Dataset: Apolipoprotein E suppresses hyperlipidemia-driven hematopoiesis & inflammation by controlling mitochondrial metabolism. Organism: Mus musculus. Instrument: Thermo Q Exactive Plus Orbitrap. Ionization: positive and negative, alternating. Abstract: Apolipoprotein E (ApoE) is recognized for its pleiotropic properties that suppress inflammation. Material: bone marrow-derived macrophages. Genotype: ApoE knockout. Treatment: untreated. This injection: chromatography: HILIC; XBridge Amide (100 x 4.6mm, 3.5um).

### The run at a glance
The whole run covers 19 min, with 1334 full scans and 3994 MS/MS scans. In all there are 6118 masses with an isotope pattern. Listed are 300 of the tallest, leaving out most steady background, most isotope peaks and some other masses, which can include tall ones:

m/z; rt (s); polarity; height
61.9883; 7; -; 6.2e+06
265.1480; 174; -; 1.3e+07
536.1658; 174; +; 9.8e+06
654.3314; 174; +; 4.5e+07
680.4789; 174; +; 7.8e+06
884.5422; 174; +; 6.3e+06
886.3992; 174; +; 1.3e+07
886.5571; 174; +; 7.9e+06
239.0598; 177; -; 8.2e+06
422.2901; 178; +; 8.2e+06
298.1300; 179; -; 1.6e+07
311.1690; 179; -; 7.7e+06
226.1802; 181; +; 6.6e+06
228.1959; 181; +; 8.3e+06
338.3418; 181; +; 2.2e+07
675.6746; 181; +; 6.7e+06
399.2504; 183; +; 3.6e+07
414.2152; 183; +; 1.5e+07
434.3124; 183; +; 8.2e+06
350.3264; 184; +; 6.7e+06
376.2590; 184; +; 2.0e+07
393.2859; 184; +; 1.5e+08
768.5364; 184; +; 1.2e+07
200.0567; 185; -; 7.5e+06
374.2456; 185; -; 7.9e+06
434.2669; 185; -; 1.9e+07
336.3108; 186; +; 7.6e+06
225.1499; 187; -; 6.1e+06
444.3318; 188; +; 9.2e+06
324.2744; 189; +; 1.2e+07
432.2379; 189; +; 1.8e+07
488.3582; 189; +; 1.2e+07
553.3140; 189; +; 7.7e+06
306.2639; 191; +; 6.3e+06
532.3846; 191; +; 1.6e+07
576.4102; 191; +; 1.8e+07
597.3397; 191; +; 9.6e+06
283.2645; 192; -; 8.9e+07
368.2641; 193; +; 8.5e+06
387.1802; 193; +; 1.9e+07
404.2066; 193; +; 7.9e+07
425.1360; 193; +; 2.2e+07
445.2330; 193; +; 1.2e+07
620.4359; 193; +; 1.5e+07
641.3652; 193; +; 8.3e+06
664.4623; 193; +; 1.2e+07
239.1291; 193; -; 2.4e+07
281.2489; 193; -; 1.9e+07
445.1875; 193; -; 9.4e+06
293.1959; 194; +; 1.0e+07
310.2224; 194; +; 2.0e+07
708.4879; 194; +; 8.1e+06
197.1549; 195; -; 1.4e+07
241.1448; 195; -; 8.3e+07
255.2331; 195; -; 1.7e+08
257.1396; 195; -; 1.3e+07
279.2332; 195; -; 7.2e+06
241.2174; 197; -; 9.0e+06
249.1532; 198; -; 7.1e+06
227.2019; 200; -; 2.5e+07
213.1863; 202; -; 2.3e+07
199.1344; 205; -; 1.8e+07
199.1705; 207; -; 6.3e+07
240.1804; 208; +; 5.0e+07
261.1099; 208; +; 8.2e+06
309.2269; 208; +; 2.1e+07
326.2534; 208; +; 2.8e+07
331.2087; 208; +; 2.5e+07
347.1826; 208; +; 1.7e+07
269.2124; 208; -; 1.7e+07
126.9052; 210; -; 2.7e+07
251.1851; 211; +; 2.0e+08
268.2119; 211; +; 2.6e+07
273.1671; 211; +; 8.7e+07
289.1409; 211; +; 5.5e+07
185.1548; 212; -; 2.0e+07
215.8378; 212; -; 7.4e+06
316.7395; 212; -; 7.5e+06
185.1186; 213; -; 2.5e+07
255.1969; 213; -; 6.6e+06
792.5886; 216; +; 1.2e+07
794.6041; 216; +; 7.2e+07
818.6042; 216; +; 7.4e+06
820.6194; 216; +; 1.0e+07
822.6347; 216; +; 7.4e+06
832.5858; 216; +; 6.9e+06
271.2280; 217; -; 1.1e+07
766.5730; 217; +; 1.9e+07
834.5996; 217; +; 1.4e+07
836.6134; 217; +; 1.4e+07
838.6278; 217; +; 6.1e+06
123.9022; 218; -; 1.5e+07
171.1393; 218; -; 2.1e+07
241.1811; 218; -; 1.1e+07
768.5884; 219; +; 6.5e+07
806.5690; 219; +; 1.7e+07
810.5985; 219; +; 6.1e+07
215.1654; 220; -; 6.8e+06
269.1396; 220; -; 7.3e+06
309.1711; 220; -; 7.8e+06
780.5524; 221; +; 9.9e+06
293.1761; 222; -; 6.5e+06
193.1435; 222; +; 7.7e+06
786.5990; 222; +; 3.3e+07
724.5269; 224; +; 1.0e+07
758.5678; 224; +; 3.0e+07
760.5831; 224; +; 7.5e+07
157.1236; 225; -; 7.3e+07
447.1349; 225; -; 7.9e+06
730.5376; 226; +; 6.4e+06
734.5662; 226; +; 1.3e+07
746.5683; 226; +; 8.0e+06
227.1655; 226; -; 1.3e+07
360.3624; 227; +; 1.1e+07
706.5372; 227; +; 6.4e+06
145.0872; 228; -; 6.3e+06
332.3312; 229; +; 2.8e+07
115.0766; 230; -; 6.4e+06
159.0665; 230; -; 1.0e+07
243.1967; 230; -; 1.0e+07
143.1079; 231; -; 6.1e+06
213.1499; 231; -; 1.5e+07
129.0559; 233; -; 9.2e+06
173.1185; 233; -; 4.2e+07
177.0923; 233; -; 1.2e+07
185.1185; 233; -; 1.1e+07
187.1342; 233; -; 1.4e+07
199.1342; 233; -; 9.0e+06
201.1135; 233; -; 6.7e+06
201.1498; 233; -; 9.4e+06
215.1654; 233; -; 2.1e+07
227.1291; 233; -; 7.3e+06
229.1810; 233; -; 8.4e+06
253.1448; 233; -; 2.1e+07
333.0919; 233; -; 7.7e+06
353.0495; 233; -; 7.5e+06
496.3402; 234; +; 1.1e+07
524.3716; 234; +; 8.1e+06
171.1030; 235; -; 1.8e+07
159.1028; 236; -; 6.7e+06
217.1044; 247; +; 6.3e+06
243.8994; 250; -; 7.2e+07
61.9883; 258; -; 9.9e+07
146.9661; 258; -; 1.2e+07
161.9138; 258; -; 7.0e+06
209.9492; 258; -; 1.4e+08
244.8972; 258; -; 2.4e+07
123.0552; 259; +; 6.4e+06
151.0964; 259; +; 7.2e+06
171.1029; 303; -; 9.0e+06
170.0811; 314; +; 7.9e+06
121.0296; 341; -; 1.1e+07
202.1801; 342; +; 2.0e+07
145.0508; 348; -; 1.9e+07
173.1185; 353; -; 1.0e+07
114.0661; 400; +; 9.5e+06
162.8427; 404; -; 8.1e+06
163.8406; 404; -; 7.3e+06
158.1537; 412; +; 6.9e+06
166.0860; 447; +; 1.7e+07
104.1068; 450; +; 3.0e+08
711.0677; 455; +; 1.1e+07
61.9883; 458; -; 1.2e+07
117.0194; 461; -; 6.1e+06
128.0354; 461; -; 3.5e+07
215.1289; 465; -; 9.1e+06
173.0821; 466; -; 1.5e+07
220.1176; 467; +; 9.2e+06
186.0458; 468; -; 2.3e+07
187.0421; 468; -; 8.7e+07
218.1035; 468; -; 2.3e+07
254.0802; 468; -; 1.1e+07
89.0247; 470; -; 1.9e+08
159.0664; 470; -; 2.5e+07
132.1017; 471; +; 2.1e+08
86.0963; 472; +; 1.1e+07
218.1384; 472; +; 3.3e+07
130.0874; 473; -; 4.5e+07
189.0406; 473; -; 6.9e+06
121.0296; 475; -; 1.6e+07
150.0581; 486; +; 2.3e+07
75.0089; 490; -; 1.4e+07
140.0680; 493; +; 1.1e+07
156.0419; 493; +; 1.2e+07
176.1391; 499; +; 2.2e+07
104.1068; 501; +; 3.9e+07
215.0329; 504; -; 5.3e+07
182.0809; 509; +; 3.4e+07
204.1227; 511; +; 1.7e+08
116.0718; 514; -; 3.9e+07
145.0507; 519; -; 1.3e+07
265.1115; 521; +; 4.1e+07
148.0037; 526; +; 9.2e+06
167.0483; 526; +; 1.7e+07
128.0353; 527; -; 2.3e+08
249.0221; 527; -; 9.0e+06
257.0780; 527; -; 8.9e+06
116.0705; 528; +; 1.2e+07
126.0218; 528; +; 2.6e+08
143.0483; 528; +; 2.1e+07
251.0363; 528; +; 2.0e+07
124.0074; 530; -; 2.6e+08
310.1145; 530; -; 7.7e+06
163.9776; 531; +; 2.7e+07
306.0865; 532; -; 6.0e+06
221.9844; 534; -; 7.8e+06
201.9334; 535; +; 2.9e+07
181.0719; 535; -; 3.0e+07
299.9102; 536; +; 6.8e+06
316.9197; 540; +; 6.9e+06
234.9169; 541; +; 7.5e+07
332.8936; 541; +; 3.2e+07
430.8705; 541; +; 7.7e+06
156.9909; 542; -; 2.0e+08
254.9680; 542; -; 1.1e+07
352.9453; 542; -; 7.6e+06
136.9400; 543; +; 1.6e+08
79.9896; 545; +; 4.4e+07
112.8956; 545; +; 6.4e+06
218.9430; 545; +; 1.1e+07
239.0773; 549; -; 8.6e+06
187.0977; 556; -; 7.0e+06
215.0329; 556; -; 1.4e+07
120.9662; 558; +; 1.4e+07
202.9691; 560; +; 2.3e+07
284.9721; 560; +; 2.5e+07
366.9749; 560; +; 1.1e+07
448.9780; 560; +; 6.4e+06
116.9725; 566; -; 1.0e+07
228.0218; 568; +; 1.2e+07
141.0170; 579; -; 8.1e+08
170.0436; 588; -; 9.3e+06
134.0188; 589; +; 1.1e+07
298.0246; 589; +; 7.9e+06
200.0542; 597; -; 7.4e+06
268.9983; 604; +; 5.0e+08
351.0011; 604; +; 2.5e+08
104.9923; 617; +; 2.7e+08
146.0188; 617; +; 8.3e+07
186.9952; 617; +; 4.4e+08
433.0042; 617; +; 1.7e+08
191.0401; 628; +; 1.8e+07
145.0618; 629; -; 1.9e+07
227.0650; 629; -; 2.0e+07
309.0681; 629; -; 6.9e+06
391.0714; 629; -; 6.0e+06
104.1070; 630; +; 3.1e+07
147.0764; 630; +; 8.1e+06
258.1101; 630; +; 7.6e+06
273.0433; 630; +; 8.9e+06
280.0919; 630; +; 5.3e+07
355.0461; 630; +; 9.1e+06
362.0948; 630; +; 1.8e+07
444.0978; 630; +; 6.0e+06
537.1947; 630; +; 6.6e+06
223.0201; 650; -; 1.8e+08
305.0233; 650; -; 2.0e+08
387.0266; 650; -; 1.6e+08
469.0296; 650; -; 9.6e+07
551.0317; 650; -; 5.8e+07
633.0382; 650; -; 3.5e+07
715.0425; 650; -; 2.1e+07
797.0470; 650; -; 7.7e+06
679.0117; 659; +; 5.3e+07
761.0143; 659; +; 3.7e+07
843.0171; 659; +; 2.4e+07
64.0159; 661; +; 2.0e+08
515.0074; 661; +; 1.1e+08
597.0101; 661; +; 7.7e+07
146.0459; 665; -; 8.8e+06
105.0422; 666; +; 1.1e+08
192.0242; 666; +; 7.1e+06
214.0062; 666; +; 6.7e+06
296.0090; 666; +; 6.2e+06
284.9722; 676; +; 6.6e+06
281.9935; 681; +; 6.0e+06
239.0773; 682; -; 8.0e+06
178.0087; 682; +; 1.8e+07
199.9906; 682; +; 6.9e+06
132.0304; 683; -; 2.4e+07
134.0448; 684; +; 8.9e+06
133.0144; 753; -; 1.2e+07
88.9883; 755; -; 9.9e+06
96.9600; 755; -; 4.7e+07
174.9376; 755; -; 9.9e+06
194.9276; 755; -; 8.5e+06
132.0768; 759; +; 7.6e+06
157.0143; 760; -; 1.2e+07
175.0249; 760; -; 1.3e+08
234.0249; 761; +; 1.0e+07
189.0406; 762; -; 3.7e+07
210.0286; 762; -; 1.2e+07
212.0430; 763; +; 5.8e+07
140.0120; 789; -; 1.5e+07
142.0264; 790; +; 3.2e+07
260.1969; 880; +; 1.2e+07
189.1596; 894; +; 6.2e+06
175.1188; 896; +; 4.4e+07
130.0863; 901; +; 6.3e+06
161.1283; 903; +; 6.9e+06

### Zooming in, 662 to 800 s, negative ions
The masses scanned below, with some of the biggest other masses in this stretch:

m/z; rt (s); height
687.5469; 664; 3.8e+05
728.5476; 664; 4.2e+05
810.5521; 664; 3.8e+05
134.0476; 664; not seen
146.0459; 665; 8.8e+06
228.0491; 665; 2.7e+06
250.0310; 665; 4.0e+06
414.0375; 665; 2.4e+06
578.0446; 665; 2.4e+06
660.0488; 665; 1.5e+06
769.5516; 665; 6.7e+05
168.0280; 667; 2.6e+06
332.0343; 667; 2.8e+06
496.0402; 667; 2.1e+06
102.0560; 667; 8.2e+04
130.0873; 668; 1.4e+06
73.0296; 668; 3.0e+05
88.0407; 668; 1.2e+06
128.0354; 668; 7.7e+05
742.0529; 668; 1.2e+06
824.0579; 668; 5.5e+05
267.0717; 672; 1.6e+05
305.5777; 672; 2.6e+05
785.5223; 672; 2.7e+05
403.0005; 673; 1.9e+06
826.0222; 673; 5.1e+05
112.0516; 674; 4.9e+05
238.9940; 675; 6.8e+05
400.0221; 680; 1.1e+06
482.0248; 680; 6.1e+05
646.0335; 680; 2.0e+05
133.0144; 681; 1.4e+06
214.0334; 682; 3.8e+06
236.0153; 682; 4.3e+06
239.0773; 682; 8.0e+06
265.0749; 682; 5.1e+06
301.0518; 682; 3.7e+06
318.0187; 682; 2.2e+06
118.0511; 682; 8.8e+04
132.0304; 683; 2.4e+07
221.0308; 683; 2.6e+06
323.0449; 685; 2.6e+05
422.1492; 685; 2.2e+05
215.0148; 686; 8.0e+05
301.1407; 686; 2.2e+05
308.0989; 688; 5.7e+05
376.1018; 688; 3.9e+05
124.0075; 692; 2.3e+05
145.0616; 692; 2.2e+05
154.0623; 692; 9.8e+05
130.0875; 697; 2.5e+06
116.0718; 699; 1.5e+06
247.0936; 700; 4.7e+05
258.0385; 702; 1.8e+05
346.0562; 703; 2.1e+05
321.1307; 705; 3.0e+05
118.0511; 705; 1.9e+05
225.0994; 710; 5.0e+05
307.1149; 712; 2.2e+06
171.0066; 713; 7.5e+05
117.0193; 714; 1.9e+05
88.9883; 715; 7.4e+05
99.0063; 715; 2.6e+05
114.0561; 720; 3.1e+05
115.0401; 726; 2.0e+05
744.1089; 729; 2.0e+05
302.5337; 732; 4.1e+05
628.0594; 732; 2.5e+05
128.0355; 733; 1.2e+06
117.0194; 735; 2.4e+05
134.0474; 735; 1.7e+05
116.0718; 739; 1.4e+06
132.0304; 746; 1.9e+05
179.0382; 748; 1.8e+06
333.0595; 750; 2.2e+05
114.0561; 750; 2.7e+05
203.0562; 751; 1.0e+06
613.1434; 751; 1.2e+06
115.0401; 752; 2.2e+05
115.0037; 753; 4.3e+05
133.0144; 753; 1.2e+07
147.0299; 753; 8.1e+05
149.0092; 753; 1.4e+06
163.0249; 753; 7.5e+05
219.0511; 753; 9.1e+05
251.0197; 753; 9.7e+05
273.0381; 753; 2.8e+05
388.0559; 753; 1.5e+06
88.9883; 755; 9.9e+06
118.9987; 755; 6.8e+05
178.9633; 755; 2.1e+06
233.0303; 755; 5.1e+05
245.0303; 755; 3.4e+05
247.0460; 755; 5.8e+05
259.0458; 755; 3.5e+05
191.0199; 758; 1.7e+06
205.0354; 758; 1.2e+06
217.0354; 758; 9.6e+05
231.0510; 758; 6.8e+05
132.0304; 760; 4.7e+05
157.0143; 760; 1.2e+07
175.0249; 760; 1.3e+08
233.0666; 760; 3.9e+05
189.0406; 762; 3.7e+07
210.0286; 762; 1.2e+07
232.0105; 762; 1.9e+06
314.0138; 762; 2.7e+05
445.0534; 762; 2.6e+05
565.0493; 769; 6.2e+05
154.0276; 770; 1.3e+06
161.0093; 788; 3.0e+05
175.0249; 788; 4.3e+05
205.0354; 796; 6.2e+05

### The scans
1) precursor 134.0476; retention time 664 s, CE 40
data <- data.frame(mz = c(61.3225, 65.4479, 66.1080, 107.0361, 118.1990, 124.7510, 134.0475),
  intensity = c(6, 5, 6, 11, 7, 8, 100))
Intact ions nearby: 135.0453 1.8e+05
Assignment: Best ion formula, uncertain: C5H4N5-. A better scan would help confirm this.

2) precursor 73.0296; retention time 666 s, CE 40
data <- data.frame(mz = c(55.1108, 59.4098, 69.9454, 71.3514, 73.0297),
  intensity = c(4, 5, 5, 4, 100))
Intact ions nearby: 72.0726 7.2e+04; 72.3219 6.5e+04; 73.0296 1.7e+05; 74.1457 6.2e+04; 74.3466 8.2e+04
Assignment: Ion formula C3H5O2-; adduct and structure open. A better scan would help confirm this.

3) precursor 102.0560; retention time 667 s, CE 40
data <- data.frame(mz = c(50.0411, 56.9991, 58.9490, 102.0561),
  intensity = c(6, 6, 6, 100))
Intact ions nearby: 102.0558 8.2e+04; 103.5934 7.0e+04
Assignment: Ion formula C4H8NO2-; adduct and structure open. May be an in-source fragment.

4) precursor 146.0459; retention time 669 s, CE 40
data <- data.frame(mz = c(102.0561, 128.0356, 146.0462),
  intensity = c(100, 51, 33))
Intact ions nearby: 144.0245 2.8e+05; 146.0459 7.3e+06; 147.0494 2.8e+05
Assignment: [M-H]- of C5H9NO4: glutamic acid, NC(CCC(=O)O)C(=O)O. Estimated probability 0.96. Likely class: Carboxylic acids and derivatives.
Peak formulas, by exact mass: 102.0561 = C4H8NO2- loss of CO2; 128.0356 = C5H6NO3- loss of H2O; 146.0462 = precursor
Structure candidates for C5H9NO4 [M-H]-, most likely first: glutamic acid, NC(CCC(=O)O)C(=O)O 0.96; none of these 0.04

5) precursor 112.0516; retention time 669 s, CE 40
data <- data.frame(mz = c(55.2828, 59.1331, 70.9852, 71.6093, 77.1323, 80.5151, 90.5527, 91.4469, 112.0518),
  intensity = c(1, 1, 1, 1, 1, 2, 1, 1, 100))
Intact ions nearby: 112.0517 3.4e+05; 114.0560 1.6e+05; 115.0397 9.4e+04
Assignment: Ion formula C4H6N3O-; adduct and structure open. A better scan would help confirm this.

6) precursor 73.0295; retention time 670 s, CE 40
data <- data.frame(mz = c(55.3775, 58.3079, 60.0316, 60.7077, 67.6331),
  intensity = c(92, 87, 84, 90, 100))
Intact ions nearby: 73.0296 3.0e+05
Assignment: Ion formula C3H5O2-; adduct and structure open. A better scan would help confirm this. Much of the strong signal is not assigned to this ion.

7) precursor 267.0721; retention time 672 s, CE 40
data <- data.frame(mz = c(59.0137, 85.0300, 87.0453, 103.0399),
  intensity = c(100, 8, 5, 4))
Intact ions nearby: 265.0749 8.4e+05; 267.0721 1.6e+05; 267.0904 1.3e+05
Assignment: Formula C9H16O9 ([M-H]-), rings plus double bonds: 2. No structure assigned.
Peak formulas, by exact mass: 59.0137 = C2H3O2-; 85.0300 = C4H5O2-; 87.0453 = C4H7O2-; 103.0399 = C4H7O3-

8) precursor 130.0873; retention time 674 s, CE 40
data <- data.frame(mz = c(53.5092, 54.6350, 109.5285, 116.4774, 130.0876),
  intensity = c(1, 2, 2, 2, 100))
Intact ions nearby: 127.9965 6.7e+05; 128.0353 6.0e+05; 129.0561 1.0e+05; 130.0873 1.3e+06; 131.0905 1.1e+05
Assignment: Ion formula C6H12NO2-; adduct and structure open. A better scan would help confirm this.

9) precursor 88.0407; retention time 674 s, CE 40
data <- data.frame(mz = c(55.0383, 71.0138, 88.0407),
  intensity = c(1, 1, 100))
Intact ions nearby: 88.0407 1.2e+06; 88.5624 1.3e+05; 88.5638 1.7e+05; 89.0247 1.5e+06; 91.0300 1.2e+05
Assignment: Likely Alanine, CC(N)C(=O)O (C3H7NO2, [M-H]-). Estimated probability 0.77. Likely class: Carboxylic acids and derivatives. A better scan would help confirm this.
Peak formulas, by exact mass: 71.0138 = C3H3O2- loss of NH3; 88.0407 = precursor
Structure candidates for C3H7NO2 [M-H]-, most likely first: Alanine, CC(N)C(=O)O 0.77; beta-Alanine, NCCC(=O)O 0.05; none of these 0.18

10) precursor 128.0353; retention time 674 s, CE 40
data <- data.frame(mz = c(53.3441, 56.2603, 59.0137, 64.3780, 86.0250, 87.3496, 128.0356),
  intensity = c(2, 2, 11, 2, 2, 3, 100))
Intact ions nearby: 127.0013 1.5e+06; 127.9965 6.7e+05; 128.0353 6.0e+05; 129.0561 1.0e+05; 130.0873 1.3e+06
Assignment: Ion formula C5H6NO3-; adduct and structure open. Estimated probability 0.99. The spectrum may be mixed.
Peak formulas, by exact mass: 59.0137 = C2H3O2- loss of C3H3NO; 86.0250 = C3H4NO2- loss of C2H2O; 128.0356 = precursor

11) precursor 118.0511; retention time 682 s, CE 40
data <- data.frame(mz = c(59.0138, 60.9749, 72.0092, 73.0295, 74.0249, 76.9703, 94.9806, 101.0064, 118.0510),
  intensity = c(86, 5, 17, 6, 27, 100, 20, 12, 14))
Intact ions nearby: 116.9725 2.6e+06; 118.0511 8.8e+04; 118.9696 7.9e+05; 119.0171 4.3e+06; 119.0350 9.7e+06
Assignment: Ion C4H8NO3-, likely [M-H]- of C4H9NO3; structure open.

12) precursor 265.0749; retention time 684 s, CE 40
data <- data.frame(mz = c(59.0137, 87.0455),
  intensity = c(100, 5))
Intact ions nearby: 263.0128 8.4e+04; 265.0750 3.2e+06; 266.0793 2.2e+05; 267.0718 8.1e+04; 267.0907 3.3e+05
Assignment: Formula candidates: C10H17O6S- 0.81; C12H14N2O3P- 0.10; C13H14ClN2O2- 0.09. The first would be C10H18O6S as [M-H]-. Under C10H17O6S-: assigned product ions: 87.0455 C4H7O2-, 59.0137 C2H3O2-.

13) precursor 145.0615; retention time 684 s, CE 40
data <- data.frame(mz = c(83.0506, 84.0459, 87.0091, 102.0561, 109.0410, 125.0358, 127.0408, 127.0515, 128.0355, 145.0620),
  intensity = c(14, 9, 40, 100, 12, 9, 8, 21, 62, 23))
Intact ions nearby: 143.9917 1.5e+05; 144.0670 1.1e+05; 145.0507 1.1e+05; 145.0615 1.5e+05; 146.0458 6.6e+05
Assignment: Likely Glutamine, NC(=O)CCC(N)C(=O)O (C5H10N2O3, [M-H]-). Estimated probability 0.80.
Peak formulas, by exact mass: 84.0459 = C4H6NO- loss of CH3NO2; 87.0091 = C3H3O3- loss of C2H6N2; 102.0561 = C4H8NO2- loss of HNCO; 109.0410 = C5H5N2O- loss of 2 H2O; 127.0515 = C5H7N2O2- loss of H2O; 128.0355 = C5H6NO3- loss of NH3; 145.0620 = precursor
Structure candidates for C5H10N2O3 [M-H]-, most likely first: Glutamine, NC(=O)CCC(N)C(=O)O 0.80; none of these 0.20

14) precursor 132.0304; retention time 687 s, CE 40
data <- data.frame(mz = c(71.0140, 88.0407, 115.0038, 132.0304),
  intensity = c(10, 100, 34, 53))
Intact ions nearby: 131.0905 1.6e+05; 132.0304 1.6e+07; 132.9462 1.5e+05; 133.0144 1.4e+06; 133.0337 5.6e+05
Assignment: [M-H]- of C4H7NO4: Aspartic acid, NC(CC(=O)O)C(=O)O. Estimated probability 0.97.
Peak formulas, by exact mass: 71.0140 = C3H3O2- loss of CH3NO2; 88.0407 = C3H6NO2- loss of CO2; 115.0038 = C4H3O4- loss of NH3; 132.0304 = precursor
Structure candidates for C4H7NO4 [M-H]-, most likely first: Aspartic acid, NC(CC(=O)O)C(=O)O 0.97; none of these 0.03

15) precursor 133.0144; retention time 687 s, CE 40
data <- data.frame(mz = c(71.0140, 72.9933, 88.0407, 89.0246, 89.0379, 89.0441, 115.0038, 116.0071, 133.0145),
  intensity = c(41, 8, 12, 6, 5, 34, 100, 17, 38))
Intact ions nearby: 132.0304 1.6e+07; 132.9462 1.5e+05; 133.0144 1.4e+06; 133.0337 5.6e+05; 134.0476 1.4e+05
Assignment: Ion formula C4H5O5-; adduct and structure open. Estimated probability 1.00.
Peak formulas, by exact mass: 71.0140 = C3H3O2- loss of CH2O3; 72.9933 = C2HO3- loss of C2H4O2; 89.0246 = C3H5O3- loss of CO2; 115.0038 = C4H3O4- loss of H2O; 133.0145 = precursor

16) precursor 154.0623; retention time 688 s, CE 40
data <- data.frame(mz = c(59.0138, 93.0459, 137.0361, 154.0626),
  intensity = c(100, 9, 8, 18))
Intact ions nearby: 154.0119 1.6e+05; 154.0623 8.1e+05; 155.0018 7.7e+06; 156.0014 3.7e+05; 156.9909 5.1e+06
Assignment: [M-H]- of C6H9N3O2: histidine, NC(Cc1c[nH]cn1)C(=O)O. Estimated probability 0.95. Likely class: Carboxylic acids and derivatives.
Peak formulas, by exact mass: 59.0138 = C2H3O2- acetate or sugar cross-ring ion; 93.0459 = C5H5N2- loss of CH3NO2; 137.0361 = C6H5N2O2- loss of NH3; 154.0626 = precursor
Structure candidates for C6H9N3O2 [M-H]-, most likely first: histidine, NC(Cc1c[nH]cn1)C(=O)O 0.95; none of these 0.05

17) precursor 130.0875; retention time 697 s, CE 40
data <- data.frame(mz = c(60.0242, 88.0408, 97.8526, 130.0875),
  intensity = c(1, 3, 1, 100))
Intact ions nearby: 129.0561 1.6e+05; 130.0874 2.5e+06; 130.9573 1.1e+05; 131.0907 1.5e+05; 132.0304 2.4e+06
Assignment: Ion formula C6H12NO2-; adduct and structure open. Estimated probability 0.98.
Peak formulas, by exact mass: 88.0408 = C3H6NO2- loss of C3H6; 130.0875 = precursor

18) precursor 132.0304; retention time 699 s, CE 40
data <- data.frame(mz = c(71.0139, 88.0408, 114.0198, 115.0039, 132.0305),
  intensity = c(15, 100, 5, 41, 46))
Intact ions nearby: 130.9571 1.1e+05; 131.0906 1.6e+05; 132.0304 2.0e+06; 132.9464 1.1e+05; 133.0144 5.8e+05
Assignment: [M-H]- of C4H7NO4: Aspartic acid, NC(CC(=O)O)C(=O)O. Estimated probability 0.97. Likely class: Carboxylic acids and derivatives.
Peak formulas, by exact mass: 71.0139 = C3H3O2- loss of CH3NO2; 88.0408 = C3H6NO2- loss of CO2; 114.0198 = C4H4NO3- loss of H2O; 115.0039 = C4H3O4- loss of NH3; 132.0305 = precursor
Structure candidates for C4H7NO4 [M-H]-, most likely first: Aspartic acid, NC(CC(=O)O)C(=O)O 0.97; none of these 0.03

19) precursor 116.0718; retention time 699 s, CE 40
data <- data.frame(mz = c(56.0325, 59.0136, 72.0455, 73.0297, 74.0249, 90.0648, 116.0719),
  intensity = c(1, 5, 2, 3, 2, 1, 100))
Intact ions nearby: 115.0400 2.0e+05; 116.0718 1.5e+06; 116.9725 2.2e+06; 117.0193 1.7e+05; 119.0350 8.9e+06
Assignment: Ion formula C5H10NO2-; adduct and structure open. Estimated probability 1.00.
Peak formulas, by exact mass: 59.0136 = C2H3O2- loss of C3H7N; 72.0455 = C3H6NO- loss of C2H4O; 73.0297 = C3H5O2- loss of C2H5N; 74.0249 = C2H4NO2- loss of C3H6; 116.0719 = precursor

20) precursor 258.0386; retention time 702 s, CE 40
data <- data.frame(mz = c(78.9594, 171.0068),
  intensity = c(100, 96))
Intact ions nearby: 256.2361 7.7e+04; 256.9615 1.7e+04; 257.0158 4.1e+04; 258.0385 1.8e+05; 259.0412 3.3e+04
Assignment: Ion C6H13NO8P-, likely [M-H]- of C6H14NO8P; structure open. Estimated probability 0.94.
Peak formulas, by exact mass: 78.9594 = O3P-; 171.0068 = C3H8O6P- loss of C3H5NO2
Structure candidates for C6H14NO8P [M-H]-, most likely first: glycero-3-phosphoserine, NC(COP(=O)(O)OCC(O)CO)C(=O)O 0.22; Glucosamine-1P, NC1C(OP(=O)(O)O)OC(CO)C(O)C1O 0.08; none of these 0.70

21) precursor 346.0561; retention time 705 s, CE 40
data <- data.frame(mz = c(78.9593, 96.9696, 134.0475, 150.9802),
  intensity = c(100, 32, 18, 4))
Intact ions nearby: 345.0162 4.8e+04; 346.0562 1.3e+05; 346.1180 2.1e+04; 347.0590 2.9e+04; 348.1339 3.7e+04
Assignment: Neutral formula C10H14N5O7P ([M-H]-); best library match adenosine 5'-monophosphate, SMILES Nc1ncnc2c1ncn2C1OC(COP(=O)(O)O)C(O)C1O. The isomer 2'-Deoxyguanosine 5'-monophosphate (Nc1nc(=O)c2ncn(C3CC(O)C(COP(=O)(O)O)O3)c2[nH]1) fits about as well.
Peak formulas, by exact mass: 78.9593 = O3P-; 96.9696 = H2O4P-; 134.0475 = C5H4N5-; 150.9802 = C3H4O5P-

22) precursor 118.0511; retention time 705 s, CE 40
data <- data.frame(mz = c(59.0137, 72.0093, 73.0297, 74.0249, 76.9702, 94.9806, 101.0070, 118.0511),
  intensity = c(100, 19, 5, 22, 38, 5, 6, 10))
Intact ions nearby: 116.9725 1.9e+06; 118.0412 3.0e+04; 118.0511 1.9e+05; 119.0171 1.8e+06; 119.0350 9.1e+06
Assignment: Ion C4H8NO3-, likely [M-H]- of C4H9NO3; structure open. Estimated probability 0.99.
Peak formulas, by exact mass: 59.0137 = C2H3O2- loss of C2H5NO; 72.0093 = C2H2NO2- loss of C2H6O; 73.0297 = C3H5O2- loss of CH3NO; 74.0249 = C2H4NO2- loss of C2H4O; 118.0511 = precursor
Structure candidates for C4H9NO3 [M-H]-, most likely first: .gamma.-Amino-.beta.-hydroxybutyric acid, NCC(O)CC(=O)O 0.38; threonine, CC(O)C(N)C(=O)O 0.11; N-ethoxy-N-hydroxyacetamide, CCON(O)C(C)=O 0.05; N-hydroxy-N-(2-hydroxyethyl)acetamide, CC(=O)N(O)CCO 0.03; none of these 0.43

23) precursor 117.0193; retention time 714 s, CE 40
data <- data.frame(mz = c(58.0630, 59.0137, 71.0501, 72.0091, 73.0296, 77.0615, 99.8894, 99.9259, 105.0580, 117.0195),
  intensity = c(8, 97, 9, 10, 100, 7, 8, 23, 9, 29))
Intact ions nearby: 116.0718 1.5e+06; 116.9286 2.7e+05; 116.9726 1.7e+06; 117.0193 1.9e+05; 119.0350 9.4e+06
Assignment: Ion formula C4H5O4-; adduct and structure open. A better scan would help confirm this. Estimated probability 0.98. The spectrum may be mixed.
Peak formulas, by exact mass: 59.0137 = C2H3O2- loss of C2H2O2; 73.0296 = C3H5O2- loss of CO2; 117.0195 = precursor

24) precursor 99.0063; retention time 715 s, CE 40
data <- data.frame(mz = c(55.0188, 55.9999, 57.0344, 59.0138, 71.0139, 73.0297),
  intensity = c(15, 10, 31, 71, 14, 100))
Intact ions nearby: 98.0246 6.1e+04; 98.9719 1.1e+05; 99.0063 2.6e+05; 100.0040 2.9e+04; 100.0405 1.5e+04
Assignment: Losses from the precursor: HNCO to 55.9999. Small ions: 59.0138 C2H3O2-.

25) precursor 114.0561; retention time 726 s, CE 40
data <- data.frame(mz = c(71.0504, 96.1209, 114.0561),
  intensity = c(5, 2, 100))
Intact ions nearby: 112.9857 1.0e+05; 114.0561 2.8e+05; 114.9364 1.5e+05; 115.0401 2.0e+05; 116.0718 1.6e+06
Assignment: Ion formula C5H8NO2-; adduct and structure open. A better scan would help confirm this. Estimated probability 0.95.
Peak formulas, by exact mass: 71.0504 = C4H7O- loss of HNCO; 114.0561 = precursor

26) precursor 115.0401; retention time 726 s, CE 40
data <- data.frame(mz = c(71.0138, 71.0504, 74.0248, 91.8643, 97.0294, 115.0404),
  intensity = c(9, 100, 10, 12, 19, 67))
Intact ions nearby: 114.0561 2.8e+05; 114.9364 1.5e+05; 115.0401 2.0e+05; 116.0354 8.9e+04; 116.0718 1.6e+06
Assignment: Ion C5H7O3-, likely [M-H]- of C5H8O3; structure open. Estimated probability 0.98.
Peak formulas, by exact mass: 71.0138 = C3H3O2- loss of C2H4O; 71.0504 = C4H7O- loss of CO2; 97.0294 = C5H5O2- loss of H2O; 115.0404 = precursor
Structure candidates for C5H8O3 [M-H]-, most likely first: Levulinic acid, CC(=O)CCC(=O)O 0.18; 5-oxopentanoate, O=CCCCC(=O)O 0.07; none of these 0.75

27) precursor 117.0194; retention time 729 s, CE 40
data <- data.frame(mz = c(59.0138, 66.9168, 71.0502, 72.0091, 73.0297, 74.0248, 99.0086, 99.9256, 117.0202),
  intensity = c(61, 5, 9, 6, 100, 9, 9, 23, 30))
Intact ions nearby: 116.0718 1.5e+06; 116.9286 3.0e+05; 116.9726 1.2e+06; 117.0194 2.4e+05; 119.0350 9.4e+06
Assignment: Ion formula C4H5O4-; adduct and structure open. Estimated probability 1.00.
Peak formulas, by exact mass: 59.0138 = C2H3O2- loss of C2H2O2; 73.0297 = C3H5O2- loss of CO2; 99.0086 = C4H3O3- loss of H2O; 117.0202 = precursor

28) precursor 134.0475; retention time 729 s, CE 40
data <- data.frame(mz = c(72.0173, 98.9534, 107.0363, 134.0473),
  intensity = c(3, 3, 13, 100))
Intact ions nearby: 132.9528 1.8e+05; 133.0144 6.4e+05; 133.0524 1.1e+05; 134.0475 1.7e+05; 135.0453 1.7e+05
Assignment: Ion formula C5H4N5-; adduct and structure open. Estimated probability 1.00.
Peak formulas, by exact mass: 107.0363 = C4H3N4- loss of HCN; 134.0473 = precursor

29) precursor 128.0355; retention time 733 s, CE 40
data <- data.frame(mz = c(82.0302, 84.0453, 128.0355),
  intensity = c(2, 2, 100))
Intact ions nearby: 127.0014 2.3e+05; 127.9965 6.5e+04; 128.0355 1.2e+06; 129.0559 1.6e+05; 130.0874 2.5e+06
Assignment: Ion formula C5H6NO3-; adduct and structure open. Estimated probability 1.00. Likely class: Carboxylic acids and derivatives.
Peak formulas, by exact mass: 82.0302 = C4H4NO- loss of CH2O2; 84.0453 = C4H6NO- loss of CO2; 128.0355 = precursor

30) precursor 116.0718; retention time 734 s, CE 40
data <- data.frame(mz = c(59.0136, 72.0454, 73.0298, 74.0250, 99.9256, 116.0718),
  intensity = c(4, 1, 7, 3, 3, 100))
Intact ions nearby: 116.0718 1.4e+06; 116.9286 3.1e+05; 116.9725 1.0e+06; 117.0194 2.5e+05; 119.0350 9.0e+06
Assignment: Ion formula C5H10NO2-; adduct and structure open. Estimated probability 1.00. Likely class: Carboxylic acids and derivatives.
Peak formulas, by exact mass: 59.0136 = C2H3O2- loss of C3H7N; 72.0454 = C3H6NO- loss of C2H4O; 73.0298 = C3H5O2- loss of C2H5N; 74.0250 = C2H4NO2- loss of C3H6; 116.0718 = precursor

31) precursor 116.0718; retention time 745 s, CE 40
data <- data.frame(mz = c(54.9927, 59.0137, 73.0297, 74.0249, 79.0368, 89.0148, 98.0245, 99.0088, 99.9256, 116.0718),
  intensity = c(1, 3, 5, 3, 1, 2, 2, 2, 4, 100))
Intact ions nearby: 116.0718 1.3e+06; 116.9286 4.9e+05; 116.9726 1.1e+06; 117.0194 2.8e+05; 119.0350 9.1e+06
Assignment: Ion formula C5H10NO2-; adduct and structure open.

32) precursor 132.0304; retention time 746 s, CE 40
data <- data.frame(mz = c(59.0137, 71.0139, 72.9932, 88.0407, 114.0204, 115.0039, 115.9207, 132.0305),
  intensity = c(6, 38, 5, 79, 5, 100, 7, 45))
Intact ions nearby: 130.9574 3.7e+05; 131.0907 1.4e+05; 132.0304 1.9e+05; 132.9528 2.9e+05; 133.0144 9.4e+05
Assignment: [M-H]- of C4H7NO4: Aspartic acid, NC(CC(=O)O)C(=O)O. Estimated probability 0.95. Likely class: Carboxylic acids and derivatives.
Peak formulas, by exact mass: 59.0137 = C2H3O2- acetate or sugar cross-ring ion; 71.0139 = C3H3O2- loss of CH3NO2; 72.9932 = C2HO3- loss of C2H5NO; 88.0407 = C3H6NO2- loss of CO2; 114.0204 = C4H4NO3- loss of H2O; 115.0039 = C4H3O4- loss of NH3; 132.0305 = precursor
Structure candidates for C4H7NO4 [M-H]-, most likely first: Aspartic acid, NC(CC(=O)O)C(=O)O 0.95; none of these 0.05

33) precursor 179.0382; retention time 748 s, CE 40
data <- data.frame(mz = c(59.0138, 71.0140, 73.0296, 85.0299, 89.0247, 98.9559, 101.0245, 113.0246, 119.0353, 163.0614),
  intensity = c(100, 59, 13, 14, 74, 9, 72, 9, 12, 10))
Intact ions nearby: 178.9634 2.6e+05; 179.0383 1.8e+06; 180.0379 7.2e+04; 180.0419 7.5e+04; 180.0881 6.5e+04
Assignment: Ion C6H11O4S-, likely [M-H]- of C6H12O4S; structure open. Estimated probability 0.86. Likely class: Organooxygen compounds.
Peak formulas, by exact mass: 59.0138 = C2H3O2-; 71.0140 = C3H3O2-; 73.0296 = C3H5O2-; 85.0299 = C4H5O2- loss of C2H6O2S; 89.0247 = C3H5O3- loss of C3H6OS; 101.0245 = C4H5O3- loss of C2H6OS; 113.0246 = C5H5O3-; 119.0353 = C4H7O4- loss of C2H4S
Structure candidates for C6H12O4S [M-H]-, most likely first: S5-methyl-5-thio-ribose, CSCC1OC(O)C(O)C1O 0.22; 2-(hydroxymethyl)-5-methylsulfanyloxolane-3,4-diol, CSC1OC(CO)C(O)C1O 0.12; 2-(hydroxymethyl)-5-sulfanyloxane-3,4-diol, OCC1OCC(S)C(O)C1O 0.03; 2-(sulfanylmethyl)oxane-3,4,5-triol, OC1COC(CS)C(O)C1O (in silico) 0.03; none of these 0.60

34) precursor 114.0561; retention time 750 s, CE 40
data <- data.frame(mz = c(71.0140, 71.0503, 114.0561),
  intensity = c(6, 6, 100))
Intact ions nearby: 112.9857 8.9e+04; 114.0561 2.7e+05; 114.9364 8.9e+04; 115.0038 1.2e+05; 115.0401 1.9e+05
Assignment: Ion C5H8NO2-, likely [M-H]- of C5H9NO2; structure open. Estimated probability 0.93.
Peak formulas, by exact mass: 71.0140 = C3H3O2- loss of C2H5N; 71.0503 = C4H7O- loss of HNCO; 114.0561 = precursor

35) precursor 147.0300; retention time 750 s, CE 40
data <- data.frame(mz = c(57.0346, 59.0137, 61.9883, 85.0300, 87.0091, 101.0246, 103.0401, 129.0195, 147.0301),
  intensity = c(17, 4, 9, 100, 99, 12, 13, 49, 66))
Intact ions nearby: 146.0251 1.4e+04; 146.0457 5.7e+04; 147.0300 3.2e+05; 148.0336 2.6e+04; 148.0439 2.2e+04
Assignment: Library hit: Citramalic acid; C5H8O5; [M-H]-; CC(O)(CC(=O)O)C(=O)O.
Peak formulas, by exact mass: 57.0346 = C3H5O- loss of C2H2O4; 59.0137 = C2H3O2- acetate or sugar cross-ring ion; 85.0300 = C4H5O2- loss of CH2O3; 87.0091 = C3H3O3- loss of C2H4O2; 101.0246 = C4H5O3- loss of CH2O2; 103.0401 = C4H7O3- loss of CO2; 129.0195 = C5H5O4- loss of H2O; 147.0301 = precursor

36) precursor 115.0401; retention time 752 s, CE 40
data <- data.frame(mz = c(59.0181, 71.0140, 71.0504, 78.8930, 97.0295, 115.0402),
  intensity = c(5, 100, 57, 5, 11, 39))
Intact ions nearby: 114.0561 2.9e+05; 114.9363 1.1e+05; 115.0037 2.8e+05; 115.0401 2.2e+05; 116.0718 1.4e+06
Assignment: Ion C5H7O3-, likely [M-H]- of C5H8O3; structure open. Estimated probability 0.98.
Peak formulas, by exact mass: 71.0140 = C3H3O2- loss of C2H4O; 71.0504 = C4H7O- loss of CO2; 97.0295 = C5H5O2- loss of H2O; 115.0402 = precursor
Structure candidates for C5H8O3 [M-H]-, most likely first: Levulinic acid, CC(=O)CCC(=O)O 0.25; 3-hydroxycyclobutane-1-carboxylic acid, O=C(O)C1CC(O)C1 0.11; 5-oxopentanoate, O=CCCCC(=O)O 0.09; none of these 0.55

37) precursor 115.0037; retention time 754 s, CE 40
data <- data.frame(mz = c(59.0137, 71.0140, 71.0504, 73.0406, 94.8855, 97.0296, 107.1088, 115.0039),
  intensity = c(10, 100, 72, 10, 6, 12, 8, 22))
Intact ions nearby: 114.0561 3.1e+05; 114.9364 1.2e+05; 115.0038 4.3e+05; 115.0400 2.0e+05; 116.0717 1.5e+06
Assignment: Ion C4H3O4-, likely [M-H]- of C4H4O4; structure open. Estimated probability 0.95.
Peak formulas, by exact mass: 59.0137 = C2H3O2- loss of C2O2; 71.0140 = C3H3O2- loss of CO2; 115.0039 = precursor
Structure candidates for C4H4O4 [M-H]-, most likely first: Fumaric acid, O=C(O)C=CC(=O)O 0.10; 3-hydroxy-4-oxobut-2-enoic acid, O=CC(O)=CC(=O)O 0.05; O=CC=C(O)C(=O)O (in silico) 0.05; none of these 0.80

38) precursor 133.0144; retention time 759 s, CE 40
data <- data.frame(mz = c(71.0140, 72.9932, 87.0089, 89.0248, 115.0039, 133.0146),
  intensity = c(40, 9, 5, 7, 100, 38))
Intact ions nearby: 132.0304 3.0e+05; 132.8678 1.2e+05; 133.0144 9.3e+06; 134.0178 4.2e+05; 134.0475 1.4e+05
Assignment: [M-H]-, C4H6O5, O=C(O)CC(O)C(=O)O, Malic acid [level 2]. (Organic acids and derivatives / Hydroxy acids and derivatives).
Peak formulas, by exact mass: 71.0140 = C3H3O2- loss of CH2O3; 72.9932 = C2HO3- loss of C2H4O2; 87.0089 = C3H3O3- loss of CH2O2; 89.0248 = C3H5O3- loss of CO2; 115.0039 = C4H3O4- loss of H2O; 133.0146 = precursor

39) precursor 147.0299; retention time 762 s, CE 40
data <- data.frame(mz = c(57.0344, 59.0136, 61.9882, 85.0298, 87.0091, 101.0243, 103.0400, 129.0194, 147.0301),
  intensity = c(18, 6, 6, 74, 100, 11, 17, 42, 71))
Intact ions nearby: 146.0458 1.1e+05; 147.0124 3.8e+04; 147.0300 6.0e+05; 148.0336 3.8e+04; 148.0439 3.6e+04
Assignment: Neutral formula C5H8O5 ([M-H]-); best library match Citramalic acid, SMILES CC(O)(CC(=O)O)C(=O)O. Compound class: Lipids and lipid-like molecules > Fatty Acyls.
Peak formulas, by exact mass: 57.0344 = C3H5O- loss of C2H2O4; 59.0136 = C2H3O2- acetate or sugar cross-ring ion; 85.0298 = C4H5O2- loss of CH2O3; 87.0091 = C3H3O3- loss of C2H4O2; 101.0243 = C4H5O3- loss of CH2O2; 103.0400 = C4H7O3- loss of CO2; 129.0194 = C5H5O4- loss of H2O; 147.0301 = precursor

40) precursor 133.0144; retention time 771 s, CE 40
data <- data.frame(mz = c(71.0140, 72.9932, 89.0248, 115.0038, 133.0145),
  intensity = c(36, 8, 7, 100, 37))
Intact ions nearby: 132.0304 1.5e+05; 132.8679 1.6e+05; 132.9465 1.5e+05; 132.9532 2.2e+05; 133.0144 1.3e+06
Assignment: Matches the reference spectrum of Malic acid. Formula C4H6O5, ion [M-H]-, structure O=C(O)CC(O)C(=O)O. Regioisomers cannot be ruled out by MS2. Class: Organic acids and derivatives > Hydroxy acids and derivatives.
Peak formulas, by exact mass: 71.0140 = C3H3O2- loss of CH2O3; 72.9932 = C2HO3- loss of C2H4O2; 89.0248 = C3H5O3- loss of CO2; 115.0038 = C4H3O4- loss of H2O; 133.0145 = precursor

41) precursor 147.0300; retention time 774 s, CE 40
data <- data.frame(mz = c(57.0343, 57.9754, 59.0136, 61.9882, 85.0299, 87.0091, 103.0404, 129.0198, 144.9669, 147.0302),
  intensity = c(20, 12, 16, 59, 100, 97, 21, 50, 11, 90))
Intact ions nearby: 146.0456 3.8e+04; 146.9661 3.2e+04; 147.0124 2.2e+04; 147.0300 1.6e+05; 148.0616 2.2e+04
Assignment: C5H8O5, seen as [M-H]-. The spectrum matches Citramalic acid, CC(O)(CC(=O)O)C(=O)O (MSI level 2). A positional isomer or stereoisomer could give the same spectrum.
Peak formulas, by exact mass: 57.0343 = C3H5O- loss of C2H2O4; 59.0136 = C2H3O2- acetate or sugar cross-ring ion; 85.0299 = C4H5O2- loss of CH2O3; 87.0091 = C3H3O3- loss of C2H4O2; 103.0404 = C4H7O3- loss of CO2; 129.0198 = C5H5O4- loss of H2O; 147.0302 = precursor

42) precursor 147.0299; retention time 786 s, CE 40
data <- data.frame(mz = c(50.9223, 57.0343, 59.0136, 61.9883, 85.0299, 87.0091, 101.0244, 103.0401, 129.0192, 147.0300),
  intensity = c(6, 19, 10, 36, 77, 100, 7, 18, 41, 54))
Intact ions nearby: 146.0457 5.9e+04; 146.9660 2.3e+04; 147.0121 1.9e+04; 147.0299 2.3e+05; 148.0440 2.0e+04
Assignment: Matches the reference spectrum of Citramalic acid. Formula C5H8O5, ion [M-H]-, structure CC(O)(CC(=O)O)C(=O)O. Regioisomers cannot be ruled out by MS2.
Peak formulas, by exact mass: 57.0343 = C3H5O- loss of C2H2O4; 59.0136 = C2H3O2- acetate or sugar cross-ring ion; 85.0299 = C4H5O2- loss of CH2O3; 87.0091 = C3H3O3- loss of C2H4O2; 101.0244 = C4H5O3- loss of CH2O2; 103.0401 = C4H7O3- loss of CO2; 129.0192 = C5H5O4- loss of H2O; 147.0300 = precursor

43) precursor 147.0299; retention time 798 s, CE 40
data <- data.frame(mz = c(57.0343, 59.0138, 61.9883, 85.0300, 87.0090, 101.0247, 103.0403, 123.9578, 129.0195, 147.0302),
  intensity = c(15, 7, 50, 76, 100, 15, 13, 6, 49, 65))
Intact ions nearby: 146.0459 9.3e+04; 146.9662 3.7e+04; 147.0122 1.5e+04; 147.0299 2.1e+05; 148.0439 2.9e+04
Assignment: Ion formula C5H7O5-; adduct and structure open. Estimated probability 1.00.
Peak formulas, by exact mass: 57.0343 = C3H5O- loss of C2H2O4; 59.0138 = C2H3O2- loss of C3H4O3; 85.0300 = C4H5O2- loss of CH2O3; 87.0090 = C3H3O3- loss of C2H4O2; 101.0247 = C4H5O3- loss of CH2O2; 103.0403 = C4H7O3- loss of CO2; 129.0195 = C5H5O4- loss of H2O; 147.0302 = precursor

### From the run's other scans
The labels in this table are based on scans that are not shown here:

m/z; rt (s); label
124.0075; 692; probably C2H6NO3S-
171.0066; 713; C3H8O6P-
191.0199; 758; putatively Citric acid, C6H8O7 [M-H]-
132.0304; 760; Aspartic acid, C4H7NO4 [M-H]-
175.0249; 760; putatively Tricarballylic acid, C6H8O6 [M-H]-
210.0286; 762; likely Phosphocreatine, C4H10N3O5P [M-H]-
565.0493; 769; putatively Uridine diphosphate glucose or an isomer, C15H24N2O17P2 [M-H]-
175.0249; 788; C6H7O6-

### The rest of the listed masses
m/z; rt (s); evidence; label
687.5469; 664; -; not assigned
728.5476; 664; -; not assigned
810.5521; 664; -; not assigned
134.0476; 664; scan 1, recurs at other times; tentatively C5H4N5- (not in the survey scan, so doubtful) (perhaps background, or a peak's tail)
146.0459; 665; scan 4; glutamic acid, C5H9NO4 [M-H]-
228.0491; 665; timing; probably [M-H+CH3COONa]- of the molecule that gives 146.0459 (glutamic acid)
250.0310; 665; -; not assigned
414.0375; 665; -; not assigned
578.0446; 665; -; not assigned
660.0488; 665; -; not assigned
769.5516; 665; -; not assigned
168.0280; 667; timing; probably [M+Na-2H]- of the molecule that gives 146.0459 (glutamic acid)
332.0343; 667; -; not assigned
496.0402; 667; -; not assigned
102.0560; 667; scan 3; probably C4H8NO2-
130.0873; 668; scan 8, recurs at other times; probably C6H12NO2- (perhaps background, or a peak's tail)
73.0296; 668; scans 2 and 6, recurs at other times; probably C3H5O2- (perhaps background, or a peak's tail)
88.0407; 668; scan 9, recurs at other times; likely Alanine, C3H7NO2 [M-H]- (perhaps background, or a peak's tail)
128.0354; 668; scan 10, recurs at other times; C5H6NO3- (the spectrum may be mixed) (perhaps background, or a peak's tail)
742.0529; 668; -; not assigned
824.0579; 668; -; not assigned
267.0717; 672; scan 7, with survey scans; probably an isotope peak of 265.0749, and not the ion that its scan alone suggests
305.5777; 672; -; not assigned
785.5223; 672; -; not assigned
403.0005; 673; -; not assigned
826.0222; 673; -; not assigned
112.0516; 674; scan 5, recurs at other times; probably C4H6N3O- (perhaps background, or a peak's tail)
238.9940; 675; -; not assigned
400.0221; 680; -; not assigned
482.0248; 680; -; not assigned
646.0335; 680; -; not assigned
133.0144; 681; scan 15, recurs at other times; C4H5O5- (perhaps background, or a peak's tail)
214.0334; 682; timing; probably [M-H+CH3COONa]- of the molecule that gives 132.0304 (Aspartic acid)
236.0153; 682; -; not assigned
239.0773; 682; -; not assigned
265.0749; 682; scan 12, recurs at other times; not assigned (perhaps background, or a peak's tail)
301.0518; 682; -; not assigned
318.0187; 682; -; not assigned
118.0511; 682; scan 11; probably C4H9NO3 [M-H]-
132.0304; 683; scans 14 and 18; Aspartic acid, C4H7NO4 [M-H]-
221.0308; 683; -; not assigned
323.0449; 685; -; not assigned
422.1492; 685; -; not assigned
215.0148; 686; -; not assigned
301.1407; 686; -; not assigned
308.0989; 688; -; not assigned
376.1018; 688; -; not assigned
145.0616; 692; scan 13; likely Glutamine, C5H10N2O3 [M-H]-
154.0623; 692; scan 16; histidine, C6H9N3O2 [M-H]-
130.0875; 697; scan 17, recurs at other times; C6H12NO2- (perhaps background, or a peak's tail)
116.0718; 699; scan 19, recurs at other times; C5H10NO2- (perhaps background, or a peak's tail)
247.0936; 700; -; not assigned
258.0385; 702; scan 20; probably C6H14NO8P [M-H]-
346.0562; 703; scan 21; putatively adenosine 5'-monophosphate or an isomer, C10H14N5O7P [M-H]-
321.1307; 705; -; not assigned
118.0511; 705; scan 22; probably C4H9NO3 [M-H]-
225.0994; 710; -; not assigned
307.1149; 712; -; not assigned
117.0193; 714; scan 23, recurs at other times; probably C4H5O4- (the spectrum may be mixed) (perhaps background, or a peak's tail)
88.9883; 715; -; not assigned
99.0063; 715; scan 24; not assigned
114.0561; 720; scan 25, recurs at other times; probably C5H8NO2- (perhaps background, or a peak's tail)
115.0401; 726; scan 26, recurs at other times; probably C5H8O3 [M-H]- (perhaps background, or a peak's tail)
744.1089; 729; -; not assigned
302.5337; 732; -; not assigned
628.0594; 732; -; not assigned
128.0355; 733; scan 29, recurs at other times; C5H6NO3- (perhaps background, or a peak's tail)
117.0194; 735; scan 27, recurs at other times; C4H5O4- (perhaps background, or a peak's tail)
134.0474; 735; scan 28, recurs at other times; C5H4N5- (perhaps background, or a peak's tail)
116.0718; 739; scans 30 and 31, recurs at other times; C5H10NO2- (perhaps background, or a peak's tail)
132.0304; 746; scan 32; Aspartic acid, C4H7NO4 [M-H]-
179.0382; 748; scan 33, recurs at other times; probably C6H12O4S [M-H]- (perhaps background, or a peak's tail)
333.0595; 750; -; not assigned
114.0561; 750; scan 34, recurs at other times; probably C5H9NO2 [M-H]- (perhaps background, or a peak's tail)
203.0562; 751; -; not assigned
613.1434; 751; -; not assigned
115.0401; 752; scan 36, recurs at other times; probably C5H8O3 [M-H]- (perhaps background, or a peak's tail)
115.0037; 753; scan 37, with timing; probably [M-H-H2O]- of the molecule that gives 133.0144 (putatively Malic acid)
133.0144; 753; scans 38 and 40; putatively Malic acid, C4H6O5 [M-H]-
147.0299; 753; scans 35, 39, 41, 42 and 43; putatively Citramalic acid, C5H8O5 [M-H]-
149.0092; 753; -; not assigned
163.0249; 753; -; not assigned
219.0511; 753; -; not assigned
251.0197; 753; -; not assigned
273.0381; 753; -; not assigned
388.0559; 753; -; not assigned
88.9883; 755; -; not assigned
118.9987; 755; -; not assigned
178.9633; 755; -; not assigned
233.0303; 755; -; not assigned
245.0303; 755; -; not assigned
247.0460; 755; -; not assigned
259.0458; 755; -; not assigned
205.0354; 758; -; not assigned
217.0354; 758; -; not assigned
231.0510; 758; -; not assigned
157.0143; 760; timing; probably [M-H-H2O]- of the molecule that gives 175.0249 (putatively Tricarballylic acid)
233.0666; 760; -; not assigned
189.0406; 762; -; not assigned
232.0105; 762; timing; probably [M+Na-2H]- of the molecule that gives 210.0286 (likely Phosphocreatine)
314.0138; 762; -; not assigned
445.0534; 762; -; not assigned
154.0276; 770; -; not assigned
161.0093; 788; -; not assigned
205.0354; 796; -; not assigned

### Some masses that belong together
- At 665 s, 3 masses probably come from one molecule, glutamic acid (C5H9NO4): 146.0459 [M-H]-, 168.0280 [M+Na-2H]- and 228.0491 [M-H+CH3COONa]-.
- At 683 s, 2 masses probably come from one molecule, Aspartic acid (C4H7NO4): 132.0304 [M-H]- and 214.0334 [M-H+CH3COONa]-.
- At 753 s, 2 masses probably come from one molecule, putatively Malic acid (C4H6O5): 133.0144 [M-H]- and 115.0037 [M-H-H2O]-.
- At 760 s, 2 masses probably come from one molecule, putatively Tricarballylic acid (C6H8O6): 175.0249 [M-H]- and 157.0143 [M-H-H2O]-.
- At 762 s, 2 masses probably come from one molecule, likely Phosphocreatine (C4H10N3O5P): 210.0286 [M-H]- and 232.0105 [M+Na-2H]-.